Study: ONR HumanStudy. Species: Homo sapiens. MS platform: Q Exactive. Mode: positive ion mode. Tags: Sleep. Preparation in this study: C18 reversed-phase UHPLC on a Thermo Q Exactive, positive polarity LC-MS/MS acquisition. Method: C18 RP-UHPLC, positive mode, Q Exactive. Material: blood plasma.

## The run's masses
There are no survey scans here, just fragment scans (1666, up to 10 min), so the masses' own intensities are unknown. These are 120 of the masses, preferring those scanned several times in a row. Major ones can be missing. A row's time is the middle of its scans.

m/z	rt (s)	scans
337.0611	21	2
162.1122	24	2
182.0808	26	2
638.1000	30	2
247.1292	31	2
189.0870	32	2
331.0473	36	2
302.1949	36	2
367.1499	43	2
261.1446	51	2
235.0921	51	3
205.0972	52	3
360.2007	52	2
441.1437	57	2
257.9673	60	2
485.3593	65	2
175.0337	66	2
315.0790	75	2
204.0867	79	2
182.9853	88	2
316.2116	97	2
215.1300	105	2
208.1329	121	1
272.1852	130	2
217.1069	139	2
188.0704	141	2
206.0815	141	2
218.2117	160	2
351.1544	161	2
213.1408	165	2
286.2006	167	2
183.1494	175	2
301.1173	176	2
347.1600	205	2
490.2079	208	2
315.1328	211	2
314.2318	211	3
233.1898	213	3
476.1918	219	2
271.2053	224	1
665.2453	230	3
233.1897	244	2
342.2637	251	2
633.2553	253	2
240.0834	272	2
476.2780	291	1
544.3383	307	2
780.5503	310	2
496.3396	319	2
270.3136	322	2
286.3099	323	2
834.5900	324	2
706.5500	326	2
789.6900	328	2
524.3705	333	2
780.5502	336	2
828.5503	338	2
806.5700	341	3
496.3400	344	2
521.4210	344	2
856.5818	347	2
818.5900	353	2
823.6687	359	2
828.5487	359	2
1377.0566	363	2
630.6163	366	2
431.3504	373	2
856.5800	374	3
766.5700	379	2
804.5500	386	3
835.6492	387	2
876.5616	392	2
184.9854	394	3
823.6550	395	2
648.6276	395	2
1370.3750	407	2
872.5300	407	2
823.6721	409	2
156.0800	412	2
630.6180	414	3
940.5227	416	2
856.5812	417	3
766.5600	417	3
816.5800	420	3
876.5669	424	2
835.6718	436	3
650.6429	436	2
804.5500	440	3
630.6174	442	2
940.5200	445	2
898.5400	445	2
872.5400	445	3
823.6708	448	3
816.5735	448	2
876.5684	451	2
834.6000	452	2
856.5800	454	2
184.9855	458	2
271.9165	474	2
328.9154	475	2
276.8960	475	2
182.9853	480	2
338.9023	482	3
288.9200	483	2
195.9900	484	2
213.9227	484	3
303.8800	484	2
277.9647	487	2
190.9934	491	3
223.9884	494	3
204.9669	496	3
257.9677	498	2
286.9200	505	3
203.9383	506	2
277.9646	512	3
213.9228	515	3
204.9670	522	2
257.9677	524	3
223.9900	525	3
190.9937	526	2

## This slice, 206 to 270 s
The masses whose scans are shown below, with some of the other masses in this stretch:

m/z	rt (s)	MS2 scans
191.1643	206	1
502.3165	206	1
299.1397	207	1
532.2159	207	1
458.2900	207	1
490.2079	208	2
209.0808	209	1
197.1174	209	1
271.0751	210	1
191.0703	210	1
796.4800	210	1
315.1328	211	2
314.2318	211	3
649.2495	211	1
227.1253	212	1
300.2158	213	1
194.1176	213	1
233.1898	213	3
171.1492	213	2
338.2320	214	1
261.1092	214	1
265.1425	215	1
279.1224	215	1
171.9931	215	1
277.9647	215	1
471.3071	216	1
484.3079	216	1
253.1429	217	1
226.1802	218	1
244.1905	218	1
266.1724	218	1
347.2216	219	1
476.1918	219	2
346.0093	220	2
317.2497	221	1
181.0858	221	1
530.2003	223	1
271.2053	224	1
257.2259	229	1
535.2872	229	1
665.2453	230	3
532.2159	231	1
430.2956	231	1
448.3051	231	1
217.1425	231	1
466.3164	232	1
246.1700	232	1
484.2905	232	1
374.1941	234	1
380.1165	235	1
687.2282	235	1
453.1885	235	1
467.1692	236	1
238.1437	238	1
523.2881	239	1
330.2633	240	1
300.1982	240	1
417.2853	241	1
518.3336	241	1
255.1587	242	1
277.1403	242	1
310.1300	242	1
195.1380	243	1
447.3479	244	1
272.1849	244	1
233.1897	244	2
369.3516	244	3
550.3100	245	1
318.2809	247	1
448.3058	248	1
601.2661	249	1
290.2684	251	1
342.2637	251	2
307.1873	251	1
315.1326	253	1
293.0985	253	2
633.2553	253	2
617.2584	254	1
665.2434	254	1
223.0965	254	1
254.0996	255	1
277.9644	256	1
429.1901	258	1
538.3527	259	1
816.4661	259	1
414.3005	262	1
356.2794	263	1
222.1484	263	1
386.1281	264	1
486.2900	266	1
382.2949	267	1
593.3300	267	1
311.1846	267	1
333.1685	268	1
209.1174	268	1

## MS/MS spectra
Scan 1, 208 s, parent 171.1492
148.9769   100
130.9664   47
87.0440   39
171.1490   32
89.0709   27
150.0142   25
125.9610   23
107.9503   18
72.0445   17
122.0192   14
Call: Best ion formula, uncertain: C9H19N2O+. Some main peaks are unassigned, so the spectrum may be mixed.

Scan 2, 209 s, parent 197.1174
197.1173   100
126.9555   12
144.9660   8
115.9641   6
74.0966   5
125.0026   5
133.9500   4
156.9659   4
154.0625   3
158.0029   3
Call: Best ion formula, uncertain: C11H17O3+.

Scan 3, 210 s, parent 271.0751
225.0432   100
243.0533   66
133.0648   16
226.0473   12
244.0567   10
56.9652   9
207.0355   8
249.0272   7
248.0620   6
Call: Likely siloxane background ion.

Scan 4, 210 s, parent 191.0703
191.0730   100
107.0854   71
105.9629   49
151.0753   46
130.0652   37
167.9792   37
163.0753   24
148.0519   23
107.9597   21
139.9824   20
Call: Neutral losses: CO to 163.0753. Fragments with one fitting formula: 130.0652 C9H8N+.

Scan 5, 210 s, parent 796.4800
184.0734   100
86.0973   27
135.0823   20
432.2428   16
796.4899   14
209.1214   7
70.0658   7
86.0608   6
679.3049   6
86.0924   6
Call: Fragments with one fitting formula: 86.0973 C5H12N+, 86.0608 C4H8NO+, 70.0658 C4H8N+.

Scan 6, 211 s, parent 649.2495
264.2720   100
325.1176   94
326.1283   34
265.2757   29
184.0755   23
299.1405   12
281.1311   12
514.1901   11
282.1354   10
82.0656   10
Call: Fragments with one fitting formula: 82.0656 C5H8N+.

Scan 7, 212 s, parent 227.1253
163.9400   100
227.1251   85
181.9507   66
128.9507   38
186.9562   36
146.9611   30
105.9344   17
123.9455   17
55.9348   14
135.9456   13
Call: Likely inorganic or metal-containing ion.

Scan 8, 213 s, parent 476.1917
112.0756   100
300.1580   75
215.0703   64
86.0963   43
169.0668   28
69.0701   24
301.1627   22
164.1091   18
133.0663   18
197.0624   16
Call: C24H30NO9+; most likely C24H29NO9 as [M+H]+. No structure assigned.
Peak assignments:
69.0701: C5H9+
86.0963: C5H12N+
112.0756: C6H10NO+
215.0703: C13H11O3+
300.1580: C18H22NO3+

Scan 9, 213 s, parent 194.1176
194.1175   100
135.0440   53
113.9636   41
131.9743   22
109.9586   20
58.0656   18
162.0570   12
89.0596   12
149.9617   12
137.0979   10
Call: Best ion formula, uncertain: C11H16NO2+.

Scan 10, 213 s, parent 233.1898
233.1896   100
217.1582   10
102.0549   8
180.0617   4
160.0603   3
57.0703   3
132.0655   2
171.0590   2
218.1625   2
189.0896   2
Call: Best ion formula, uncertain: C16H25O+. The call may need more than this one scan.

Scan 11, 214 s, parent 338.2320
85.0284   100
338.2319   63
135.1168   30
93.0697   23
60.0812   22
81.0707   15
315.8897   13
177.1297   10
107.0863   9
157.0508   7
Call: A weak lead: CAR 12:3, C19H31NO4, [M+H]+.
Peak assignments:
60.0812: C3H10N+
81.0707: C6H9+
85.0284: C4H5O2+
93.0697: C7H9+
107.0863: C8H11+
135.1168: C10H15+
338.2319: C19H32NO4+ precursor

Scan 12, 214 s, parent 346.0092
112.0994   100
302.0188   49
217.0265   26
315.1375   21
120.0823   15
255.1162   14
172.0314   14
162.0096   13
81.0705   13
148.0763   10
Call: Neutral losses: CO2 to 302.0188. Fragments with one fitting formula: 81.0705 C6H9+.

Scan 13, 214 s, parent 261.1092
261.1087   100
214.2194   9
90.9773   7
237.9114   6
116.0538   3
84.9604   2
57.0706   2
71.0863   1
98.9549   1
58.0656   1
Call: Likely inorganic or metal-containing ion. This scan alone may not settle the call.

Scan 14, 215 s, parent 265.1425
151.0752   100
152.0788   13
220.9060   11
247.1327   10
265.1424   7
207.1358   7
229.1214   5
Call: Tentatively Gamma-CEHC, Cc1c(O)cc2c(c1C)OC(C)(CCC(=O)O)CC2 (C15H20O4, [M+H]+). Class: Benzopyrans.
Peak assignments:
151.0752: C9H11O2+
229.1214: C15H17O2+ (loss of 2 H2O)
247.1327: C15H19O3+ (loss of H2O)
265.1424: C15H21O4+ precursor
Possible structures for C15H20O4 [M+H]+ (probability):
Gamma-CEHC, Cc1c(O)cc2c(c1C)OC(C)(CCC(=O)O)CC2 (0.53)
Cc1cc(O)c(C)c2c1OC(C)(CCC(=O)O)CC2 (0.19)
Cc1cc2c(c(C)c1O)CC(CC(=O)O)C(C)(C)O2 (0.14)
Cc1cc2c(c(C)c1O)CCC(C)(CCC(=O)O)O2 (0.05)
something else (0.09)

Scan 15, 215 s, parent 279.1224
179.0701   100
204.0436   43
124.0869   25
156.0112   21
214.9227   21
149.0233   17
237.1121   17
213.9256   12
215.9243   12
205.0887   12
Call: C15H19O5+; most likely C15H18O5 as [M+H]+. No structure assigned.

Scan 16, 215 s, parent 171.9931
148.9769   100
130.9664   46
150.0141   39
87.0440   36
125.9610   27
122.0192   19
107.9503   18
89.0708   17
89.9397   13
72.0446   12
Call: Likely inorganic or metal-containing ion. This scan alone may not settle the call.

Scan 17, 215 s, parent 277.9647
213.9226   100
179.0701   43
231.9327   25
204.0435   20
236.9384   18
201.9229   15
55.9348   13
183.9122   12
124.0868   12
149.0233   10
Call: Likely inorganic or metal-containing ion.

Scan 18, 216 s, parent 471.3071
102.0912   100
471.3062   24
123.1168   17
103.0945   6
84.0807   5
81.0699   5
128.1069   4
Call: Best ion formula, uncertain: C24H43N2O7+.
Peak assignments:
81.0699: C6H9+
84.0807: C5H10N+
102.0912: C5H12NO+
123.1168: C9H15+
128.1069: C7H14NO+
471.3062: C24H43N2O7+ precursor

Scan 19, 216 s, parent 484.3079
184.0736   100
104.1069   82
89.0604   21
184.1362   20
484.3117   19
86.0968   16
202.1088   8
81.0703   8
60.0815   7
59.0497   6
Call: Fragments with one fitting formula: 104.1069 C5H14NO+, 89.0604 C4H9O2+, 86.0968 C5H12N+, 81.0703 C6H9+, 60.0815 C3H10N+, 59.0497 C3H7O+.

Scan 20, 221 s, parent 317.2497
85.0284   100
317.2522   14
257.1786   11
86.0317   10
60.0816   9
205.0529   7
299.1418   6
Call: Fragments with one fitting formula: 85.0284 C4H5O2+, 60.0816 C3H10N+. Tentative formulas, best first: C18H37O2S+, score 0.23.

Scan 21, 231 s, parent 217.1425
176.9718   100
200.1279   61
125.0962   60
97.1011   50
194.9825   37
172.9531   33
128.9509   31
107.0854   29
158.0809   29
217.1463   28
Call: The ion is C11H21O4+. This scan alone may not settle the call. Some main peaks are unassigned, so the spectrum may be mixed.

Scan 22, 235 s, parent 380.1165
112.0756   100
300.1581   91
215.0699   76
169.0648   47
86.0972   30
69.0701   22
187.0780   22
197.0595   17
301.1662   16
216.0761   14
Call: C18H22NO6S+; most likely C18H21NO6S as [M+H]+. No structure assigned.
Peak assignments:
69.0701: C5H9+
86.0972: C5H12N+
112.0756: C6H10NO+
169.0648: C12H9O+
187.0780: C9H15O2S+
197.0595: C13H9O2+
215.0699: C13H11O3+
300.1581: C18H22NO3+ (loss of SO3)
Possible structures for C18H21NO6S [M+H]+ (probability):
O=C(C=CC=CC=Cc1ccc(OS(=O)(=O)O)c(O)c1)N1CCCCC1 (in silico) (0.05)
O=C(C=CC=CC=Cc1ccc(O)c(OS(=O)(=O)O)c1)N1CCCCC1 (in silico) (0.05)
something else (0.90)

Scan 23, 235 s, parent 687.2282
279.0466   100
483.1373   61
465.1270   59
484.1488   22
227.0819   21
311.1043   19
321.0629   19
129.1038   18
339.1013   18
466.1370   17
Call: Neutral losses: C8H13NO5 to 484.1488. Tentative formulas, best first: C38H36N2NaO9+, score 0.15.

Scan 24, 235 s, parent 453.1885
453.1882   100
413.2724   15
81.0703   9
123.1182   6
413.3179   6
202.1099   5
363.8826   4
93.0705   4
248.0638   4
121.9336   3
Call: Fragments with one fitting formula: 93.0705 C7H9+, 81.0703 C6H9+.

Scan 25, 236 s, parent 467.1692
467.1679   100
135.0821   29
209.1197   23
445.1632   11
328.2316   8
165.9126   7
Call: The ion is C24H28NaO8+. Another ion of the same compound would help confirm this.

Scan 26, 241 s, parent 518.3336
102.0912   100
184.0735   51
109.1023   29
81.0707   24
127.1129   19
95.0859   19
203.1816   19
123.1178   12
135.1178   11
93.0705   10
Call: Fragments with one fitting formula: 135.1178 C10H15+, 123.1178 C9H15+, 95.0859 C7H11+, 93.0705 C7H9+, 81.0707 C6H9+.

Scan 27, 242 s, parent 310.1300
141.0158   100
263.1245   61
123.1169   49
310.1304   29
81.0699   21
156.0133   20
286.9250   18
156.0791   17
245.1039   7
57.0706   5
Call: Best ion formula, uncertain: C15H20NO6+. The call may need more than this one scan. Some main peaks are unassigned, so the spectrum may be mixed.

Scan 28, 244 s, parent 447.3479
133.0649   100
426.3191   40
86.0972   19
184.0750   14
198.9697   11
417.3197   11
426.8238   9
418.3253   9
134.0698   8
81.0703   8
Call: Fragments with one fitting formula: 86.0972 C5H12N+, 81.0703 C6H9+.

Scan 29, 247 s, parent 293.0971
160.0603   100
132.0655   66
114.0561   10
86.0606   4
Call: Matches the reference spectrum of EDTA. Formula C10H16N2O8, ion [M+H]+, structure O=C(O)CN(CCN(CC(=O)O)CC(=O)O)CC(=O)O. Regioisomers cannot be ruled out by MS2.
Peak assignments:
86.0606: C4H8NO+
132.0655: C5H10NO3+
160.0603: C6H10NO4+ from *CCN(CC(=O)O)CC(=O)O

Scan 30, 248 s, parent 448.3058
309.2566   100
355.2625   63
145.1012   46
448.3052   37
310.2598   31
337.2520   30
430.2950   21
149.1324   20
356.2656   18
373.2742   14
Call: The ion is C26H42NO5+.
Peak assignments:
145.1012: C11H13+
149.1324: C11H17+
309.2566: C23H33+
337.2520: C24H33O+
355.2625: C24H35O2+ (loss of C2H7NO3)
373.2742: C24H37O3+ (loss of C2H5NO2)
430.2950: C26H40NO4+ (loss of H2O)
448.3052: C26H42NO5+ precursor

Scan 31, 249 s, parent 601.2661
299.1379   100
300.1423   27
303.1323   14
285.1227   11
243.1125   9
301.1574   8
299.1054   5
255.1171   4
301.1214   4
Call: The ion is C33H37N4O7+. Class: Tetrapyrroles and derivatives.
Peak assignments:
243.1125: C14H15N2O2+
285.1227: C16H17N2O3+
299.1054: C21H15O2+
299.1379: C17H19N2O3+
301.1214: C21H17O2+
301.1574: C22H21O+
303.1323: C16H19N2O4+

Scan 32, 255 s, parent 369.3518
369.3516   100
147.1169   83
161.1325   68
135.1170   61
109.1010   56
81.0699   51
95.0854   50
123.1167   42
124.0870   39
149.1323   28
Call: The ion is C27H45+. Class: Steroids and steroid derivatives.
Peak assignments:
81.0699: C6H9+
95.0854: C7H11+
109.1010: C8H13+
123.1167: C9H15+
135.1170: C10H15+
147.1169: C11H15+
149.1323: C11H17+
161.1325: C12H17+
369.3516: C27H45+ precursor

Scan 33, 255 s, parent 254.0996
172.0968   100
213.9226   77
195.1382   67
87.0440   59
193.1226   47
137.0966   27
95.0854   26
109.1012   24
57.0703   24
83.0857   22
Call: Tentatively 2-[acetyl(2-acetyloxyethyl)amino]ethyl acetate, CC(=O)OCCN(CCOC(C)=O)C(C)=O (C10H17NO5, [M+Na]+).

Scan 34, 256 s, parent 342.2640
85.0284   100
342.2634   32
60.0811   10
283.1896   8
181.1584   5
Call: Fragments are those of a acylcarnitine. Mass fits CAR 12:1, C19H35NO4, as [M+H]+. Double-bond position and branching are not determined.
Peak assignments:
60.0811: C3H10N+
85.0284: C4H5O2+
181.1584: C12H21O+
283.1896: C16H27O4+ (loss of C3H9N)
342.2634: C19H36NO4+ precursor

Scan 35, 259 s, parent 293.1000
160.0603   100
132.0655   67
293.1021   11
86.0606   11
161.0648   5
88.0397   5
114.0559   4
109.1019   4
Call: [M+H]+ of EDTA (C10H16N2O8); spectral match. C(CN(CC(=O)O)CC(=O)O)N(CC(=O)O)CC(=O)O No standard was run, so an isomer is possible.
Peak assignments:
86.0606: C4H8NO+
88.0397: C3H6NO2+
114.0559: C5H8NO2+
132.0655: C5H10NO3+
160.0603: C6H10NO4+ from *CCN(CC(=O)O)CC(=O)O

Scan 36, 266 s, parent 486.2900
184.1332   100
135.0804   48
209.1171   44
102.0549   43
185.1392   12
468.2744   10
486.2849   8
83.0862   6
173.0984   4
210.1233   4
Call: Fragments with one fitting formula: 102.0549 C4H8NO2+, 83.0862 C6H11+. Tentative formulas, best first: C25H44NO6S+, score 0.14.

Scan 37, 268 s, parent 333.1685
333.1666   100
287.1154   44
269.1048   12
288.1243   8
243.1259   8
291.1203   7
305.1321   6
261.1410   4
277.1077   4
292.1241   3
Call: Best ion formula, uncertain: C17H26NaO5+. Another ion of the same compound would help confirm this.

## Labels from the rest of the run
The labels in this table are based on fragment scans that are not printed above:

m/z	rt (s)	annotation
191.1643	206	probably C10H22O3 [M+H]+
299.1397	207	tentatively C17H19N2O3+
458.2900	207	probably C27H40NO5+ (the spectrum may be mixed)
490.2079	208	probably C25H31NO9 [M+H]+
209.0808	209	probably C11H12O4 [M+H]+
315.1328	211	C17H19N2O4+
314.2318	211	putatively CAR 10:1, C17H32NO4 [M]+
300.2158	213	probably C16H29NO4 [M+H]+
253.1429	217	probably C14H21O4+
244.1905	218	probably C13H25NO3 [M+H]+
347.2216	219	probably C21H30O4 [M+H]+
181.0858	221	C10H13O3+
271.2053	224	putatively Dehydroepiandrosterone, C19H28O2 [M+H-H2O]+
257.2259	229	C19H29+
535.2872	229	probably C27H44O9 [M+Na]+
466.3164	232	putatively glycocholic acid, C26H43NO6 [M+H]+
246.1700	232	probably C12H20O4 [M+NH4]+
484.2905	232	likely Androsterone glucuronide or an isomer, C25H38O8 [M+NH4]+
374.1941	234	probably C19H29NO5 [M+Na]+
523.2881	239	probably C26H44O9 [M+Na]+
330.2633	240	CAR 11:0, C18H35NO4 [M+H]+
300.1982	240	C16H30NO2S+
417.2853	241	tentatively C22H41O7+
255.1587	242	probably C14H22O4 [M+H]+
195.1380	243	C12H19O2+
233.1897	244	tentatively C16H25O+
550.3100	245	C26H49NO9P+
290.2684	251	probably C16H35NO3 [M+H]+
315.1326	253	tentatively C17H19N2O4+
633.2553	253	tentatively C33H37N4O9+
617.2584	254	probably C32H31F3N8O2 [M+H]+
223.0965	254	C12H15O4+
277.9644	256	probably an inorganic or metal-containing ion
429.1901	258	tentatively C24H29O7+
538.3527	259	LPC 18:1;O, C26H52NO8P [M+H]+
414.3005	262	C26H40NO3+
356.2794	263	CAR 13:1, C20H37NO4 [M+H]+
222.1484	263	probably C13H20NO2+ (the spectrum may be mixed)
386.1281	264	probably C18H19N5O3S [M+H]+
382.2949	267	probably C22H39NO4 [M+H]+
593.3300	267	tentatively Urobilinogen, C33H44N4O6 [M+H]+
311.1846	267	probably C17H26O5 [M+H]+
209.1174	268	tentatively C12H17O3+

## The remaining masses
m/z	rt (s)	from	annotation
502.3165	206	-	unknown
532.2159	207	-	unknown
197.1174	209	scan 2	tentatively C11H17O3+
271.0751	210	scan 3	probably a siloxane background ion
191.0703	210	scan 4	unknown
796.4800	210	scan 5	unknown
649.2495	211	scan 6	unknown
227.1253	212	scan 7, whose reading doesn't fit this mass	unknown
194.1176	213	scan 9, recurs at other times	tentatively C11H16NO2+ (perhaps background, or a peak's tail)
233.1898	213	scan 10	tentatively C16H25O+
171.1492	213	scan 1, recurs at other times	tentatively C9H19N2O+ (the spectrum may be mixed) (perhaps background, or a peak's tail)
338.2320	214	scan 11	tentatively CAR 12:3, C19H31NO4 [M+H]+
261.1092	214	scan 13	probably an inorganic or metal-containing ion
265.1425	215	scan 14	tentatively Gamma-CEHC, C15H20O4 [M+H]+
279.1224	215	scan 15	probably C15H18O5 [M+H]+
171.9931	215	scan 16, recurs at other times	probably an inorganic or metal-containing ion (perhaps background, or a peak's tail)
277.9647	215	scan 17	probably an inorganic or metal-containing ion
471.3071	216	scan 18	tentatively C24H43N2O7+
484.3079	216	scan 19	unknown
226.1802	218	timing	probably [M+H-H2O]+ of the molecule that gives 244.1905 (C13H25NO3)
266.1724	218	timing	probably [M+Na]+ of the molecule that gives 244.1905 (C13H25NO3)
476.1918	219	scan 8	probably C24H29NO9 [M+H]+
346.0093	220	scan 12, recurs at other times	unknown (perhaps background, or a peak's tail)
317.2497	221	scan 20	unknown
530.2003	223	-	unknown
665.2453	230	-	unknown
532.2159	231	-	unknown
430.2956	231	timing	probably [M+H-2H2O]+ of the molecule that gives 466.3164 (putatively glycocholic acid)
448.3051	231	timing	probably [M+H-H2O]+ of the molecule that gives 466.3164 (putatively glycocholic acid)
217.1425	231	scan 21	probably C11H21O4+ (the spectrum may be mixed)
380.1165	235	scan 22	probably C18H21NO6S [M+H]+
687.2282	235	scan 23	unknown
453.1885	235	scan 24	unknown
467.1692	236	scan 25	probably C24H28NaO8+
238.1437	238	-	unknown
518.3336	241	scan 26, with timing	probably [M+NH4]+ of the molecule that gives 523.2881 (C26H44O9)
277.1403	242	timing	probably [M+Na]+ of the molecule that gives 255.1587 (C14H22O4)
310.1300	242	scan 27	tentatively C15H20NO6+ (the spectrum may be mixed)
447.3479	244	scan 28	unknown
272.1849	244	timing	probably [M+NH4]+ of the molecule that gives 255.1587 (C14H22O4)
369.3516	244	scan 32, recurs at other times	C27H45+ (perhaps background, or a peak's tail)
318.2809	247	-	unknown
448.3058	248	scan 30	C26H42NO5+
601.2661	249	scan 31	C33H37N4O7+
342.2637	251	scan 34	CAR 12:1, C19H35NO4 [M+H]+
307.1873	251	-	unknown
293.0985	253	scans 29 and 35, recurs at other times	putatively EDTA, C10H16N2O8 [M+H]+, usually a lab contaminant (perhaps background, or a peak's tail)
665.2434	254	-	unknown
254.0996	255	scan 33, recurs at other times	tentatively 2-[acetyl(2-acetyloxyethyl)amino]ethyl acetate, C10H17NO5 [M+Na]+, usually a lab contaminant (perhaps background, or a peak's tail)
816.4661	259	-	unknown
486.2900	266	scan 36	unknown
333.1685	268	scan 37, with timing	probably [M+Na]+ of the molecule that gives 311.1846 (C17H26O5)

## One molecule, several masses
- At 218 s, 3 masses probably come from one molecule, C13H25NO3: 244.1905 [M+H]+, 266.1724 [M+Na]+ and 226.1802 [M+H-H2O]+.
- At 232 s, 3 masses probably come from one molecule, putatively glycocholic acid (C26H43NO6): 466.3164 [M+H]+, 448.3051 [M+H-H2O]+ and 430.2956 [M+H-2H2O]+.
- At 239 s, 2 masses probably come from one molecule, C26H44O9: 523.2881 [M+Na]+ and 518.3336 [M+NH4]+.
- At 242 s, 3 masses probably come from one molecule, C14H22O4: 255.1587 [M+H]+, 277.1403 [M+Na]+ and 272.1849 [M+NH4]+.
- At 267 s, 2 masses probably come from one molecule, C17H26O5: 311.1846 [M+H]+ and 333.1685 [M+Na]+.